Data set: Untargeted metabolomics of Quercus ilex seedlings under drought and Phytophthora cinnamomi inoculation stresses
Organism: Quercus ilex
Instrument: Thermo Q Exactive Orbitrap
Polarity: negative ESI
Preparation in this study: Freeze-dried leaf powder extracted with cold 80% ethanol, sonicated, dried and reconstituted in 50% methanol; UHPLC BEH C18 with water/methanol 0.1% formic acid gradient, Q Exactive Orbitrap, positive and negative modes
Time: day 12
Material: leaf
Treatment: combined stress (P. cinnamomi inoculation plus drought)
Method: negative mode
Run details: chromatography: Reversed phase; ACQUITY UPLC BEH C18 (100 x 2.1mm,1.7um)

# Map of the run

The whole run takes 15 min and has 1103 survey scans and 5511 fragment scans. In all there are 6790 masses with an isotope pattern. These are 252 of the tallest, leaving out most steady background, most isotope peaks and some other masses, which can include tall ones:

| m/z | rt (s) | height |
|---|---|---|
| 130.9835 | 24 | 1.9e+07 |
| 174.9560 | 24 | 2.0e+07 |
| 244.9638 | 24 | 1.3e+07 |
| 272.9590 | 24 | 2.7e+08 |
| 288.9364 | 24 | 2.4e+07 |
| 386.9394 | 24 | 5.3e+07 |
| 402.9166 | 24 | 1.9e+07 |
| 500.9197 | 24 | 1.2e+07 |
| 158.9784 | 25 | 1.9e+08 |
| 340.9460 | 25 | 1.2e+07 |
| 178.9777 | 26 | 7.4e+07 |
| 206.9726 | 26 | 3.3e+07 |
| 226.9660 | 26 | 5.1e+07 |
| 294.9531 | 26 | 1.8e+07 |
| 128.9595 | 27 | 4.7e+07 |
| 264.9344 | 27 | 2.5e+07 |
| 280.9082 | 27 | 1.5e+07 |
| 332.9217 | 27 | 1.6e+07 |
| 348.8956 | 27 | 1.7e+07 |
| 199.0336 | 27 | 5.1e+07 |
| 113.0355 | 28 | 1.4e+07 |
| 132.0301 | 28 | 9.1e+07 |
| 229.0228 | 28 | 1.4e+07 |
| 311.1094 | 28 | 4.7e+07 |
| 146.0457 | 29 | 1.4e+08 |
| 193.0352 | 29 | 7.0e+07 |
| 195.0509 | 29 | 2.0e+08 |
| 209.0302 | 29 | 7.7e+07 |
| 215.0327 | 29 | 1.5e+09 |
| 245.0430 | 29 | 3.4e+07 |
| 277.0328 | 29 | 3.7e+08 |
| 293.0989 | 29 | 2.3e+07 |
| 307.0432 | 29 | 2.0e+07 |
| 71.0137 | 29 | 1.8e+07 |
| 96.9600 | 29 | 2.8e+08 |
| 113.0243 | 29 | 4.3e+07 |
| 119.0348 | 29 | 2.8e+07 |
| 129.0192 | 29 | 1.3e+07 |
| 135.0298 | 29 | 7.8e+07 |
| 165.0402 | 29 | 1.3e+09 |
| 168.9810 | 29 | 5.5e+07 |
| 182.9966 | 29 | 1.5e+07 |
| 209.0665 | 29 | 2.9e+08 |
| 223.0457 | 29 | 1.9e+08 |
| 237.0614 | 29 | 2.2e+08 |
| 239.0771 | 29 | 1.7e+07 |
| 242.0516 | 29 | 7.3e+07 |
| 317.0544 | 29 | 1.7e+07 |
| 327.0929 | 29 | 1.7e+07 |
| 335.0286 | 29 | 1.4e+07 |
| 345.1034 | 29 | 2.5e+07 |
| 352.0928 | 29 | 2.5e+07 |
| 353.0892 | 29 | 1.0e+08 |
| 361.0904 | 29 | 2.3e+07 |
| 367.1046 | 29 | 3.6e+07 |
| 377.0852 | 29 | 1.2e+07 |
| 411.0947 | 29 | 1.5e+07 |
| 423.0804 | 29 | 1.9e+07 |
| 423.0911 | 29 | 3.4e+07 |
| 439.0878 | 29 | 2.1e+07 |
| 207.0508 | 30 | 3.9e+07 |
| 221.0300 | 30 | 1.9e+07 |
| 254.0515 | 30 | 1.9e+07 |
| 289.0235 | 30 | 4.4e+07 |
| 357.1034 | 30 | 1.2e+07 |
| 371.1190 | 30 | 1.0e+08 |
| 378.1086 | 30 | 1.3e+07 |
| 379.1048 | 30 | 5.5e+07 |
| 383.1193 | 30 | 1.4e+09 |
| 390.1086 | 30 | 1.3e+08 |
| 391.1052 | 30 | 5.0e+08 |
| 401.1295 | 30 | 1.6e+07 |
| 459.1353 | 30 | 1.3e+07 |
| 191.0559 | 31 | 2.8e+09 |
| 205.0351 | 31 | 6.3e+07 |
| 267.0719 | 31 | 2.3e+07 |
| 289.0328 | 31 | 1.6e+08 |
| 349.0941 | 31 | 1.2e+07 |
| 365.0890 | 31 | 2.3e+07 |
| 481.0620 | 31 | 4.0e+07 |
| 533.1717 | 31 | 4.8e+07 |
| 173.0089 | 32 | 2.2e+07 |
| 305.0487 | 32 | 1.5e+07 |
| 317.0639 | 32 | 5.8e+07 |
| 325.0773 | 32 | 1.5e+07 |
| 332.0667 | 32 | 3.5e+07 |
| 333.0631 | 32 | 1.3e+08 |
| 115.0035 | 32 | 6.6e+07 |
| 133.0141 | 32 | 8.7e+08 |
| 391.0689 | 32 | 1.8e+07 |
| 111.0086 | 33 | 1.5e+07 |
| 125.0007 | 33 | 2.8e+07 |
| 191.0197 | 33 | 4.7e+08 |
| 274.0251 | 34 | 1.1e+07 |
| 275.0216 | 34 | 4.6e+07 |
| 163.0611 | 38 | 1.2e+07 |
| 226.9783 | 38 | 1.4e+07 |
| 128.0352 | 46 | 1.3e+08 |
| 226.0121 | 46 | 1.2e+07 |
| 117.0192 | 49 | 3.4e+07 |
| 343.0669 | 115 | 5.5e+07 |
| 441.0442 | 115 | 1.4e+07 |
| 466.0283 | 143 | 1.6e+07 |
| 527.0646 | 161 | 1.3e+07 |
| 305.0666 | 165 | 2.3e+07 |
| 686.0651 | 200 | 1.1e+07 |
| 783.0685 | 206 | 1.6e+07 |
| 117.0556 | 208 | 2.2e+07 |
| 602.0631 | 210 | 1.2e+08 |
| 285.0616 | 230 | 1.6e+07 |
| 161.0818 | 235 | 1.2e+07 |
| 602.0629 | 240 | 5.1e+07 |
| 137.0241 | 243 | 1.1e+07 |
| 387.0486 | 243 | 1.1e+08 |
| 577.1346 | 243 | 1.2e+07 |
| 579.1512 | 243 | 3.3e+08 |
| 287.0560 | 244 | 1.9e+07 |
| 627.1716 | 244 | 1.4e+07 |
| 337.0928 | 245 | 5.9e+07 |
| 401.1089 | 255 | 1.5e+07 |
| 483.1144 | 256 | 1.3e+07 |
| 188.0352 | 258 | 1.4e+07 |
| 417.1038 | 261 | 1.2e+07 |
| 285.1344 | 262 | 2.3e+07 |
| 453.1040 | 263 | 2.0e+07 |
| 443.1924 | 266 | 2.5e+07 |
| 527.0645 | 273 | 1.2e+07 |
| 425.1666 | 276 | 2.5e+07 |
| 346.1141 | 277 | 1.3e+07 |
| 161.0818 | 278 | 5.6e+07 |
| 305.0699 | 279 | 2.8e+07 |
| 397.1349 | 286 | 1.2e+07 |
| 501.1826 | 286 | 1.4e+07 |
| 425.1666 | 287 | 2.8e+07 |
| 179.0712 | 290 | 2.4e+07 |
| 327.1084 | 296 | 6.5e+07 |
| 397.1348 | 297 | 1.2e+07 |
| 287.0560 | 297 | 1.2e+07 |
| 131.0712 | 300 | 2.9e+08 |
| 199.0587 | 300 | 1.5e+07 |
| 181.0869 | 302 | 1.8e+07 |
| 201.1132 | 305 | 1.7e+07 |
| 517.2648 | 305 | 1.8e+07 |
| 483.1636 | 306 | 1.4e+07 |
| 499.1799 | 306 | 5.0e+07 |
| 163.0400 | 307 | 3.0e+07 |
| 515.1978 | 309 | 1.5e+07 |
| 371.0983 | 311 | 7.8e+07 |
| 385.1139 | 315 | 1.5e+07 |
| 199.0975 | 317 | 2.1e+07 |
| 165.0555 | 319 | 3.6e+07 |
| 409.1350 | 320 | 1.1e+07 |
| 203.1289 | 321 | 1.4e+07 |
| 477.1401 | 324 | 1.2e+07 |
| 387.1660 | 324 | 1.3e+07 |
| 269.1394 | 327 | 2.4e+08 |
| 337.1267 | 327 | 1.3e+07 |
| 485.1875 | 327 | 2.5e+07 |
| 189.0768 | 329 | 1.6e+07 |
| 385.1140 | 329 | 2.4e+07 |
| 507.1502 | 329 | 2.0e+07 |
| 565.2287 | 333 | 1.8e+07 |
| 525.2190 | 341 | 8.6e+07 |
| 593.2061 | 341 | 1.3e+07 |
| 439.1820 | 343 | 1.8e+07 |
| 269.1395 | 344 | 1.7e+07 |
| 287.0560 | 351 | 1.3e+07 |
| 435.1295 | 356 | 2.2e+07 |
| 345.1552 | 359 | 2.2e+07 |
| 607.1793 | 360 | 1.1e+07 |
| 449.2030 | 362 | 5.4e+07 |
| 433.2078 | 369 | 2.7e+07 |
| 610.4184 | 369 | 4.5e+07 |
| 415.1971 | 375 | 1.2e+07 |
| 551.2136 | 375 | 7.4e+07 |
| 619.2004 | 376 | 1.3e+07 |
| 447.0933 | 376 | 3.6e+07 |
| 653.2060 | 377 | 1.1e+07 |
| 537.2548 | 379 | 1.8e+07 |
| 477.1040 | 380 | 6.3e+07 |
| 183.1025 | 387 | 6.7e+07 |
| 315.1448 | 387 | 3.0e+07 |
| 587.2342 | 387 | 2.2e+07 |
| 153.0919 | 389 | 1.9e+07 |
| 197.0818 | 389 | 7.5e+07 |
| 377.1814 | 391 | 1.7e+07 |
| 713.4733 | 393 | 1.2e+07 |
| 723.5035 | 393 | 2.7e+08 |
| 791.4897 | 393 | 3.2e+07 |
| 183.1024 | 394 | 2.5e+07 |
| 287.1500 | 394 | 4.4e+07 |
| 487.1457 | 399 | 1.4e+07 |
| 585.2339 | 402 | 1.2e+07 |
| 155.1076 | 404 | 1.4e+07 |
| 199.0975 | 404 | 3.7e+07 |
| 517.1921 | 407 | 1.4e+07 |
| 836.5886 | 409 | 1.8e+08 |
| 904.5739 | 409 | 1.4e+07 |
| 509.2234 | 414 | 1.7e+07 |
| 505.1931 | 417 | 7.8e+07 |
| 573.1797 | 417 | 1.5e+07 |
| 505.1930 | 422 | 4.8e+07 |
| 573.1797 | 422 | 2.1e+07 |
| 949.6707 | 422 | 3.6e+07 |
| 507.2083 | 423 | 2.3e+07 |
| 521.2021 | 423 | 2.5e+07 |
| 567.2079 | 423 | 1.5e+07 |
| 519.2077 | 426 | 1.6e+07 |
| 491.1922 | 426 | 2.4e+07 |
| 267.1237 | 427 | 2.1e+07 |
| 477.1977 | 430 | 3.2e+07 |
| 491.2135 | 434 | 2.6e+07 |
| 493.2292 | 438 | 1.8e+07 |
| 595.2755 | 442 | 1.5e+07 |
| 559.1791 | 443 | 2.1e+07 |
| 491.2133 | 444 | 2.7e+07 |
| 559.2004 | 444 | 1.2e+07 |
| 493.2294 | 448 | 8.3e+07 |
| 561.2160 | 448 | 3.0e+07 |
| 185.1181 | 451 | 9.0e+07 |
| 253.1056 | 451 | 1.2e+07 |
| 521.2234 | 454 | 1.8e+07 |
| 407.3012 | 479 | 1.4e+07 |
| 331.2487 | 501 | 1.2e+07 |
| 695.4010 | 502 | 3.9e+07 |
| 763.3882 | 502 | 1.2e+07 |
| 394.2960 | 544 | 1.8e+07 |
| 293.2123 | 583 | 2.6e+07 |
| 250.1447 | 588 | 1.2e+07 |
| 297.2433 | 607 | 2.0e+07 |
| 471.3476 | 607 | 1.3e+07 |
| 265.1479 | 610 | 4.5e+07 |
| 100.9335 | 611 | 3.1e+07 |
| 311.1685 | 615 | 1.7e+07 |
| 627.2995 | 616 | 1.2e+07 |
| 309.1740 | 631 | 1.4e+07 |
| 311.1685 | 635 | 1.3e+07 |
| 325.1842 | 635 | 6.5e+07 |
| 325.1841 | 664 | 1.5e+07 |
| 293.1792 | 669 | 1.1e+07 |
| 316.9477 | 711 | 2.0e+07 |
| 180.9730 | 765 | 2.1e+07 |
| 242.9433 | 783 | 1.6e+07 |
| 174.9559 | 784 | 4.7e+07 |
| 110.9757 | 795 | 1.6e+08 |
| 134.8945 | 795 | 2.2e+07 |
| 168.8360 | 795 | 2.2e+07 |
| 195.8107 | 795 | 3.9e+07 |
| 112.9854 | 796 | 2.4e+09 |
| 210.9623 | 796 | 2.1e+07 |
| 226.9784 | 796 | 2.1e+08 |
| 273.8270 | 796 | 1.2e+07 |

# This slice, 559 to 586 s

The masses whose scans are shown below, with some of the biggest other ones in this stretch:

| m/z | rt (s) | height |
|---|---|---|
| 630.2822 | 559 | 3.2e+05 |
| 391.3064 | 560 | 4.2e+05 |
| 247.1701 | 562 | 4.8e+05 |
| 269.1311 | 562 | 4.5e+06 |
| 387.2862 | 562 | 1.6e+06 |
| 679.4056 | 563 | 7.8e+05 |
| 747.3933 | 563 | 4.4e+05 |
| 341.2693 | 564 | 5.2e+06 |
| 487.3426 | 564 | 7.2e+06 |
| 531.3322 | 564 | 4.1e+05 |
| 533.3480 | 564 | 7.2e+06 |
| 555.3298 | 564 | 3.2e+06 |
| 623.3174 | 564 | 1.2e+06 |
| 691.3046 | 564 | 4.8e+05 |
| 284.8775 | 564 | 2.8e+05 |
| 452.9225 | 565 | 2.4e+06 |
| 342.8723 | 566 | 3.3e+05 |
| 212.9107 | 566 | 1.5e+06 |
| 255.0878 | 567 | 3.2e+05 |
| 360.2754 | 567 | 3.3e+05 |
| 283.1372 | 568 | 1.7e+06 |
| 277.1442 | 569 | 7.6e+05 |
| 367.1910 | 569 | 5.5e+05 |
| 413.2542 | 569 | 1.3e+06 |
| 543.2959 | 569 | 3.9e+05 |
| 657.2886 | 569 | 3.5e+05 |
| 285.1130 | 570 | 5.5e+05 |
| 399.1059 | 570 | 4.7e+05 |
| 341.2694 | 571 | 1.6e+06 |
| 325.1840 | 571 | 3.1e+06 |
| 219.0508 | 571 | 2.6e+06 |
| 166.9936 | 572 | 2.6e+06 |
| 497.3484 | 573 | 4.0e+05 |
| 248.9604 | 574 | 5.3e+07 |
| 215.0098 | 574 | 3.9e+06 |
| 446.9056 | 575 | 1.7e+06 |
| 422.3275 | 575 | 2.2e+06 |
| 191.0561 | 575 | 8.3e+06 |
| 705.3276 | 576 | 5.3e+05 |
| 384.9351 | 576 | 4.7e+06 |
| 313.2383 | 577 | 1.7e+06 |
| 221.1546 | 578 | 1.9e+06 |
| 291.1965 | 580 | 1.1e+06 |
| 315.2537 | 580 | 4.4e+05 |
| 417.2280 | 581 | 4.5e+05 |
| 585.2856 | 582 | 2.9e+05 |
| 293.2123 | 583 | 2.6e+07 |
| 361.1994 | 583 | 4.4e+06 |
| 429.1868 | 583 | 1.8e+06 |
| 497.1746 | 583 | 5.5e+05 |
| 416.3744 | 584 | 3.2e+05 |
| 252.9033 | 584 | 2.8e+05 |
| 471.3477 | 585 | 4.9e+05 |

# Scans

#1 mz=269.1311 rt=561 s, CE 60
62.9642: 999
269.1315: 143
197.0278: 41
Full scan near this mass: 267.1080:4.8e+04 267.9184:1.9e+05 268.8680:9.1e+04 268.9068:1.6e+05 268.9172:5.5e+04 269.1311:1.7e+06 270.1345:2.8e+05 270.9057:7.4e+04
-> Composition C14H22O3P-; not identified further. Likely class: Benzene and substituted derivatives.
Ranked candidates for C14H23O3P [M-H]-:
  0.09 (2,4-ditert-butylphenyl) dihydrogen phosphite, CC(C)(C)c1ccc(OP(O)O)c(C(C)(C)C)c1
  0.07 (3,5-ditert-butylphenyl) dihydrogen phosphite, CC(C)(C)c1cc(OP(O)O)cc(C(C)(C)C)c1
  0.04 (2,6-ditert-butylphenyl) dihydrogen phosphite, CC(C)(C)c1cccc(C(C)(C)C)c1OP(O)O
  0.80 not listed

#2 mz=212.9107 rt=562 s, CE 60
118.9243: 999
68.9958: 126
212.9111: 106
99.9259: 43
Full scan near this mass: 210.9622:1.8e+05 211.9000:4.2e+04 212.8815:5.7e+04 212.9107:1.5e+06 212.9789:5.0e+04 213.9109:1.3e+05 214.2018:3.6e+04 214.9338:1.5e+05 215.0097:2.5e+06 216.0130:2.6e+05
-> Reads as inorganic or metal-containing ion.

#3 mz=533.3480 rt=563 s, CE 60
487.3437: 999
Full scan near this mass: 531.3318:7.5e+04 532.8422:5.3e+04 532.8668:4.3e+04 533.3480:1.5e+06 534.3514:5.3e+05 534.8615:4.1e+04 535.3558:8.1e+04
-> Composition C31H49O7-; not identified further. Likely class: Prenol lipids.
Annotated peaks:
  487.3437: C30H47O5- loss of CH2O2

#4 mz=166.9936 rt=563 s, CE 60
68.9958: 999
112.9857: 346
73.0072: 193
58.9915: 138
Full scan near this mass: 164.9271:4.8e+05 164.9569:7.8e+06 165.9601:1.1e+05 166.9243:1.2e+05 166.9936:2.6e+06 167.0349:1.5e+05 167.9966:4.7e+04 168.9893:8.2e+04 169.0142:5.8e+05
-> [M-H]- of C3H2F6O, probably Hexafluoro-2-propanol, OC(C(F)(F)F)C(F)(F)F.
Ranked candidates for C3H2F6O [M-H]-:
  0.72 Hexafluoro-2-propanol, OC(C(F)(F)F)C(F)(F)F
  0.28 not listed
Annotated peaks:
  68.9958: CF3- loss of C2HF3O

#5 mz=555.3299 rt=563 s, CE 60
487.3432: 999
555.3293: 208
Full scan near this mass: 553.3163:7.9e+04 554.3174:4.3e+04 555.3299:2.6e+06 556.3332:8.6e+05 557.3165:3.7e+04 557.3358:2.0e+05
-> Comes out with scan 3, and together they fit one molecule, C30H48O5, as [M+HCOO]- there and [M-H+HCOONa]- here. So this ion is probably C31H48NaO7-.
Annotated peaks:
  555.3293: precursor
  487.3432: C30H47O5- loss of CHNaO2

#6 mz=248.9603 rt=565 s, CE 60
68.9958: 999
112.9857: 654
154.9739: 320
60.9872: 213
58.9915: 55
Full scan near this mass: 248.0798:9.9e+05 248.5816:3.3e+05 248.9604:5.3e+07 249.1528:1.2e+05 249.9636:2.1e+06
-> Reads as inorganic or metal-containing ion.

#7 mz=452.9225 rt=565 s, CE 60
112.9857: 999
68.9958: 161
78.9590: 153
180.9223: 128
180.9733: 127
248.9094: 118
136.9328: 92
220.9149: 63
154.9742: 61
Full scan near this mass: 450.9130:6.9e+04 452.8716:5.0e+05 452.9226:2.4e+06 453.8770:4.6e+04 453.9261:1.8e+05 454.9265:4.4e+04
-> Reads as inorganic or metal-containing ion.

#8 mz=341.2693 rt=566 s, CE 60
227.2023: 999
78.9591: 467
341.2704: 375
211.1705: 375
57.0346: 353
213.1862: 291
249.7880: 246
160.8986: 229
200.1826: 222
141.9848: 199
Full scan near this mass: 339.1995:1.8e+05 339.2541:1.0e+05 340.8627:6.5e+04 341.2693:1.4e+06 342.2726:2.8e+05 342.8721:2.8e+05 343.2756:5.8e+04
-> Ion formula probably C20H37O4-.
Ranked candidates for C20H38O4 [M-H]-:
  0.19 6-tetradecanoyloxyhexanoic acid, CCCCCCCCCCCCCC(=O)OCCCCCC(=O)O
  0.81 not listed
Annotated peaks:
  341.2704: precursor
  227.2023: C14H27O2- loss of C6H10O2
  213.1862: C13H25O2- loss of C7H12O2
  211.1705: C13H23O2- loss of C7H14O2
  57.0346: C3H5O-

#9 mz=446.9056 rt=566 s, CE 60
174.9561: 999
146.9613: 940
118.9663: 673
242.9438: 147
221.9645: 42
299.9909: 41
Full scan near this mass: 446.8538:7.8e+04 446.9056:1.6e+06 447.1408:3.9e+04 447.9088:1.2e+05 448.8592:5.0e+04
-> Reads as inorganic or metal-containing ion.

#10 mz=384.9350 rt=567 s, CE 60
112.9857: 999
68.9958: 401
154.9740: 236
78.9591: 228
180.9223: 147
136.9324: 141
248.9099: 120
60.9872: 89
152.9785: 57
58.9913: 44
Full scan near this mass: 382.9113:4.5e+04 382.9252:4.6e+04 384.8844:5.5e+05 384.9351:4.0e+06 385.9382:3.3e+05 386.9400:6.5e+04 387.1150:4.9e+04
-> Reads as inorganic or metal-containing ion.

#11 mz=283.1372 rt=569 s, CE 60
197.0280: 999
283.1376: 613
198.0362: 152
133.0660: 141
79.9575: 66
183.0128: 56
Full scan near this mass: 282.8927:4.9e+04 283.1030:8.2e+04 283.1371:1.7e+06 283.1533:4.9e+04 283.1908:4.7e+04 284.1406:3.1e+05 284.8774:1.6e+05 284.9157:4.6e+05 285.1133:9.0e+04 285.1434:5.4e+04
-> C15H23O3S-; most likely C15H24O3S as [M-H]-. No structure assigned. Likely class: Benzene and substituted derivatives.
Ranked candidates for C15H24O3S [M-H]-:
  0.17 CCCCCCC(C)(C)c1ccc(S(=O)(=O)O)cc1 (in silico)
  0.83 not listed
Annotated peaks:
  283.1376: precursor
  198.0362: C9H10O3S-•
  197.0280: C9H9O3S- loss of C6H14
  183.0128: C8H7O3S- loss of C7H16
  133.0660: C9H9O- loss of C6H14O2S

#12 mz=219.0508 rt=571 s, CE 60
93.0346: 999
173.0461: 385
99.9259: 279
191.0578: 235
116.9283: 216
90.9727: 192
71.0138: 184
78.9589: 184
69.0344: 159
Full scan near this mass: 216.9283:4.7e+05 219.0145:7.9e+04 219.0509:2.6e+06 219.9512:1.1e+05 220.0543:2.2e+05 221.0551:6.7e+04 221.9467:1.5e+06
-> Composition C8H11O7-; not identified further. Likely class: Organooxygen compounds.
Annotated peaks:
  173.0461: C7H9O5- loss of CH2O2
  93.0346: C6H5O- loss of C2H6O6
  71.0138: C3H3O2- loss of C5H8O5
  69.0344: C4H5O- loss of C4H6O6

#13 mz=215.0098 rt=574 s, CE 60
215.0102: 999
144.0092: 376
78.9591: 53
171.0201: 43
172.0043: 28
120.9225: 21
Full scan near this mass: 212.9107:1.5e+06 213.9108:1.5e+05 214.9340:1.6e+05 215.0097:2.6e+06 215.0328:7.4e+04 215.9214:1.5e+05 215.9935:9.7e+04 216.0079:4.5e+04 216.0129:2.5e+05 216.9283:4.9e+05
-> C10H3N2O4-; most likely C10H4N2O4 as [M-H]-. No structure assigned.
Ranked candidates for C10H4N2O4 [M-H]-:
  0.49 pyrrolo[3,4-f]isoindole-1,3,5,7-tetrone, O=c1[nH]c(=O)c2cc3c(=O)[nH]c(=O)c3cc12
  0.11 pyrrolo[3,4-e]isoindole-1,3,6,8-tetrone, O=c1[nH]c(=O)c2c1ccc1c(=O)[nH]c(=O)c12
  0.04 3,5-diiminofuro[3,4-f][2]benzofuran-1,7-dione, N=c1oc(=O)c2cc3c(=O)oc(=N)c3cc12
  0.36 not listed

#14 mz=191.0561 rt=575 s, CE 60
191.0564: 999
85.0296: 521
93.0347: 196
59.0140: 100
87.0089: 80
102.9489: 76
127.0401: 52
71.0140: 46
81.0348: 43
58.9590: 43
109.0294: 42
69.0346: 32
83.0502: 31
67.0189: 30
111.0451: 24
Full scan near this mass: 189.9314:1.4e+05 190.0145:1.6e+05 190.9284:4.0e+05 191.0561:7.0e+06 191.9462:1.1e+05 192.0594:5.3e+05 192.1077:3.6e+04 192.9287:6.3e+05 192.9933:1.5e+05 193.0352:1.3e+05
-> Level 2: Quinic acid | C7H12O6 | [M-H]- | O=C(O)C1(O)CC(O)C(O)C(O)C1. (Organooxygen compounds).
Annotated peaks:
  191.0564: precursor
  127.0401: C6H7O3- loss of CH2O2 + H2O
  111.0451: C6H7O2- loss of CH4O4
  109.0294: C6H5O2-
  93.0347: C6H5O-
  87.0089: C3H3O3- loss of C4H8O3
  85.0296: C4H5O2- loss of C3H6O4
  83.0502: C5H7O- loss of C2H4O5
  81.0348: C5H5O- loss of C2H6O5
  71.0140: C3H3O2- loss of C4H8O4
  69.0346: C4H5O- loss of C3H6O5
  67.0189: C4H3O- loss of C3H8O5
  59.0140: C2H3O2- acetate or sugar cross-ring ion

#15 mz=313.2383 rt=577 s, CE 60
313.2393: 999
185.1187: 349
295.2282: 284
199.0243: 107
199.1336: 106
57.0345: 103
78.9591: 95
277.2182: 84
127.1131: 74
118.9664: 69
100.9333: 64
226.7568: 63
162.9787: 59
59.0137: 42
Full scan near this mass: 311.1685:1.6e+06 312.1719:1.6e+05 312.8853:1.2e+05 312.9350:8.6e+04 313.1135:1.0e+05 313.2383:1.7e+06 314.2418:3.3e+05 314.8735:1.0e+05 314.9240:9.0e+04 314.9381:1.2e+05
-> C18H33O4-; most likely C18H34O4 as [M-H]-. No structure assigned.
Ranked candidates for C18H34O4 [M-H]-:
  0.09 CCCCCCC1OC1C(O)CCCCCCCCC(=O)O (in silico)
  0.91 not listed
Annotated peaks:
  313.2393: precursor
  295.2282: C18H31O3- loss of H2O
  277.2182: C18H29O2- loss of 2 H2O
  199.1336: C11H19O3- loss of C7H14O
  185.1187: C10H17O3- loss of C8H16O
  127.1131: C8H15O- loss of C10H18O3
  59.0137: C2H3O2-
  57.0345: C3H5O-

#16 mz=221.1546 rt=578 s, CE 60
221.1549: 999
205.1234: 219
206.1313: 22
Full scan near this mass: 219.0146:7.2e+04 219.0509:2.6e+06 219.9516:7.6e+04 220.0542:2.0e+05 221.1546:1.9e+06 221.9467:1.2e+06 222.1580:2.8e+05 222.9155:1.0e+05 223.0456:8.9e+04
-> C14H21O2-; most likely C14H22O2 as [M-H]-. No structure assigned.
Ranked candidates for C14H22O2 [M-H]-:
  0.21 2,5-Di-tert-butylhydroquinone, CC(C)(C)c1cc(O)c(C(C)(C)C)cc1O
  0.11 2,6-Di-tert-butylhydroquinone, CC(C)(C)c1cc(O)cc(C(C)(C)C)c1O
  0.68 not listed
Annotated peaks:
  221.1549: precursor
  206.1313: C13H18O2-•
  205.1234: C13H17O2- loss of CH4

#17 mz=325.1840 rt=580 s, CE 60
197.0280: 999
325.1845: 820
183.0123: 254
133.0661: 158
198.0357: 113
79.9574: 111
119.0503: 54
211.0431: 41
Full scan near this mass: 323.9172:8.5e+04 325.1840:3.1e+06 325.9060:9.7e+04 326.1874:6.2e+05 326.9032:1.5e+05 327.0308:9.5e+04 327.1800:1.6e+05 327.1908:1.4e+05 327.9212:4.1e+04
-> C18H29O3S-; most likely C18H30O3S as [M-H]-. No structure assigned. Likely class: Benzene and substituted derivatives.
Ranked candidates for C18H30O3S [M-H]-:
  0.13 4-dodecan-3-ylbenzenesulfonic acid, CCCCCCCCCC(CC)c1ccc(S(=O)(=O)O)cc1
  0.87 not listed
Annotated peaks:
  325.1845: precursor
  211.0431: C10H11O3S- loss of C8H18
  198.0357: C9H10O3S-•
  197.0280: C9H9O3S- loss of C9H20
  183.0123: C8H7O3S- loss of C10H22
  133.0661: C9H9O- loss of C9H20O2S
  119.0503: C8H7O-

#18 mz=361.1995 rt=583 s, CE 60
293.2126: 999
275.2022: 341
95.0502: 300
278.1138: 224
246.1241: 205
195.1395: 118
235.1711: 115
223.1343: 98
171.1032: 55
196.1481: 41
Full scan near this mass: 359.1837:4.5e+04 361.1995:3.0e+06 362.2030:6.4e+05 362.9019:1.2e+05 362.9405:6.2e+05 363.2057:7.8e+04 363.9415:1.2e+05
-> C19H30NaO5-; most likely C18H30O3 as [M-H+HCOONa]-. No structure assigned. This ion alone may not settle the call.
Annotated peaks:
  293.2126: C18H29O3- loss of CHNaO2
  278.1138: C13H19NaO5-•
  275.2022: C18H27O2- loss of CH3NaO3
  246.1241: C13H19NaO3-•
  235.1711: C15H23O2- loss of C4H7NaO3
  223.1343: C13H19O3- loss of C6H11NaO2
  195.1395: C12H19O2- loss of C7H11NaO3
  171.1032: C9H15O3- loss of C10H15NaO2
  95.0502: C6H7O-

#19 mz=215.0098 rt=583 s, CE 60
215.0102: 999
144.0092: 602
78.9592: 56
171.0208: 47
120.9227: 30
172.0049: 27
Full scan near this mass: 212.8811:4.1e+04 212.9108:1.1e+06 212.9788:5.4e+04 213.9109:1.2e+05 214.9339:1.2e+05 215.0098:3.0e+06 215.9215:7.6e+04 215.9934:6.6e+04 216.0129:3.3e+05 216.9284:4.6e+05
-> C10H3N2O4-; most likely C10H4N2O4 as [M-H]-. No structure assigned.
Ranked candidates for C10H4N2O4 [M-H]-:
  0.49 pyrrolo[3,4-f]isoindole-1,3,5,7-tetrone, O=c1[nH]c(=O)c2cc3c(=O)[nH]c(=O)c3cc12
  0.11 pyrrolo[3,4-e]isoindole-1,3,6,8-tetrone, O=c1[nH]c(=O)c2c1ccc1c(=O)[nH]c(=O)c12
  0.04 3,5-diiminofuro[3,4-f][2]benzofuran-1,7-dione, N=c1oc(=O)c2cc3c(=O)oc(=N)c3cc12
  0.36 not listed

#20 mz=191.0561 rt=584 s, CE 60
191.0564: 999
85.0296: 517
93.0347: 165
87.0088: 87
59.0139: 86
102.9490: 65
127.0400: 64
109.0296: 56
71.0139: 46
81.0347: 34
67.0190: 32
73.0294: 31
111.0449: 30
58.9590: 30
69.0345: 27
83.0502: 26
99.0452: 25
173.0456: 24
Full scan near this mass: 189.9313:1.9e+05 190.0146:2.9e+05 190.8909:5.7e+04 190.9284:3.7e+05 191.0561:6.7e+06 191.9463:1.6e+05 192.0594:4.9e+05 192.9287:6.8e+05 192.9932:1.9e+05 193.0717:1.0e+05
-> Neutral formula C7H12O6 ([M-H]-); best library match Quinic acid, SMILES OC1CC(O)(C(=O)O)CC(O)C1O. Class: Organic oxygen compounds / Organooxygen compounds.
Annotated peaks:
  191.0564: precursor
  173.0456: C7H9O5- loss of H2O
  127.0400: C6H7O3- loss of CH2O2 + H2O
  111.0449: C6H7O2- loss of CH4O4
  109.0296: C6H5O2-
  99.0452: C5H7O2- loss of C2H4O4
  93.0347: C6H5O-
  87.0088: C3H3O3- loss of C4H8O3
  85.0296: C4H5O2- loss of C3H6O4
  83.0502: C5H7O- loss of C2H4O5
  81.0347: C5H5O- loss of C2H6O5
  73.0294: C3H5O2- loss of C4H6O4
  71.0139: C3H3O2- loss of C4H8O4
  69.0345: C4H5O- loss of C3H6O5
  67.0190: C4H3O- loss of C3H8O5
  59.0139: C2H3O2- acetate or sugar cross-ring ion

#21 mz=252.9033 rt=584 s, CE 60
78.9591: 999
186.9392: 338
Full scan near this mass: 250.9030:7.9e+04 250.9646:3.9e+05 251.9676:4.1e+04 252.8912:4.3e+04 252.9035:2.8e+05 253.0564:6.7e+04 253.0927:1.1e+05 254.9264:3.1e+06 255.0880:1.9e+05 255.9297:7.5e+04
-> Reads as inorganic or metal-containing ion.

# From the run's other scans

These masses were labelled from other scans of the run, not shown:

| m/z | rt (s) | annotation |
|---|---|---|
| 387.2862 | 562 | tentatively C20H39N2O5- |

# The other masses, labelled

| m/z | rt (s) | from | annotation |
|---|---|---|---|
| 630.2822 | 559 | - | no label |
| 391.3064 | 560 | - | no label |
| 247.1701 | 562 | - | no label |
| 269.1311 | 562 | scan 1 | C14H22O3P- |
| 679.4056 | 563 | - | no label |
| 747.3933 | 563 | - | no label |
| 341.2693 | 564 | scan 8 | tentatively C20H37O4- |
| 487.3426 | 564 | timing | probably [M-H]- of the molecule that gives 533.3480 (C30H48O5) |
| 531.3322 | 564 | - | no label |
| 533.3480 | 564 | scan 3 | C31H49O7-, which with 487.3426 and 555.3298 fits [M+HCOO]- of C30H48O5 |
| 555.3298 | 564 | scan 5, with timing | probably [M-H+HCOONa]- of the molecule that gives 533.3480 (C30H48O5) |
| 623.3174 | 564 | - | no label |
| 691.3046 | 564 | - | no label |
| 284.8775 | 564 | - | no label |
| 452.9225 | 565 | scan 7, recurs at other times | probably an inorganic or metal-containing ion (perhaps background, or a peak's tail) |
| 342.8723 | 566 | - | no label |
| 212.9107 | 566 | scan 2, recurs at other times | probably an inorganic or metal-containing ion (perhaps background, or a peak's tail) |
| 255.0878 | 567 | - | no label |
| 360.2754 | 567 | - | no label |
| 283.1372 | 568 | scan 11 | probably C15H24O3S [M-H]- |
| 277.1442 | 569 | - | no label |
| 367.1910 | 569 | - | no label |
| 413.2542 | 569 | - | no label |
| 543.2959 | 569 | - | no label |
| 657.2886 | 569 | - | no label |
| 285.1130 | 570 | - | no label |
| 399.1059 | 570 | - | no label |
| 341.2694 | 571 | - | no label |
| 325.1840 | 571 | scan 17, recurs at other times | probably C18H30O3S [M-H]- (perhaps background, or a peak's tail) |
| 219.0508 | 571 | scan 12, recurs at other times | C8H11O7- (perhaps background, or a peak's tail) |
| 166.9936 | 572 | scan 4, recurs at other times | likely Hexafluoro-2-propanol, C3H2F6O [M-H]- (perhaps background, or a peak's tail) |
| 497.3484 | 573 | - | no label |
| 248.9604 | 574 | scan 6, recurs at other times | probably an inorganic or metal-containing ion (perhaps background, or a peak's tail) |
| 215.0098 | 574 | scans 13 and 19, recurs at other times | probably C10H4N2O4 [M-H]- (perhaps background, or a peak's tail) |
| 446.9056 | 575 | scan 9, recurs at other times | probably an inorganic or metal-containing ion (perhaps background, or a peak's tail) |
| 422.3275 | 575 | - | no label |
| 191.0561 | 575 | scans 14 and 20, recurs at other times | putatively Quinic acid, C7H12O6 [M-H]- (perhaps background, or a peak's tail) |
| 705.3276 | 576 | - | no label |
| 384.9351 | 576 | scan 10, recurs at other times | probably an inorganic or metal-containing ion (perhaps background, or a peak's tail) |
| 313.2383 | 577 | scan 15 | probably C18H34O4 [M-H]- |
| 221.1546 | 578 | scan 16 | probably C14H22O2 [M-H]- |
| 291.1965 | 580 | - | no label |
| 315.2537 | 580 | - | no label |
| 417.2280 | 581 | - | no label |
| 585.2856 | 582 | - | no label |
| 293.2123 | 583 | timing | probably [M-H]- of the molecule that gives 361.1994 (C18H30O3) |
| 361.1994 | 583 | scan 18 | probably C18H30O3 [M-H+HCOONa]- |
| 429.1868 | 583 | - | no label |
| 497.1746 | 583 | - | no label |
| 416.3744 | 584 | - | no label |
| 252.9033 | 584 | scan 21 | probably an inorganic or metal-containing ion |
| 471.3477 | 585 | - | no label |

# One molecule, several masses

- At 564 s, 3 masses probably come from one molecule, C30H48O5: 533.3480 [M+HCOO]-, 487.3426 [M-H]- and 555.3298 [M-H+HCOONa]-.
- At 583 s, 2 masses probably come from one molecule, C18H30O3: 361.1994 [M-H+HCOONa]- and 293.2123 [M-H]-.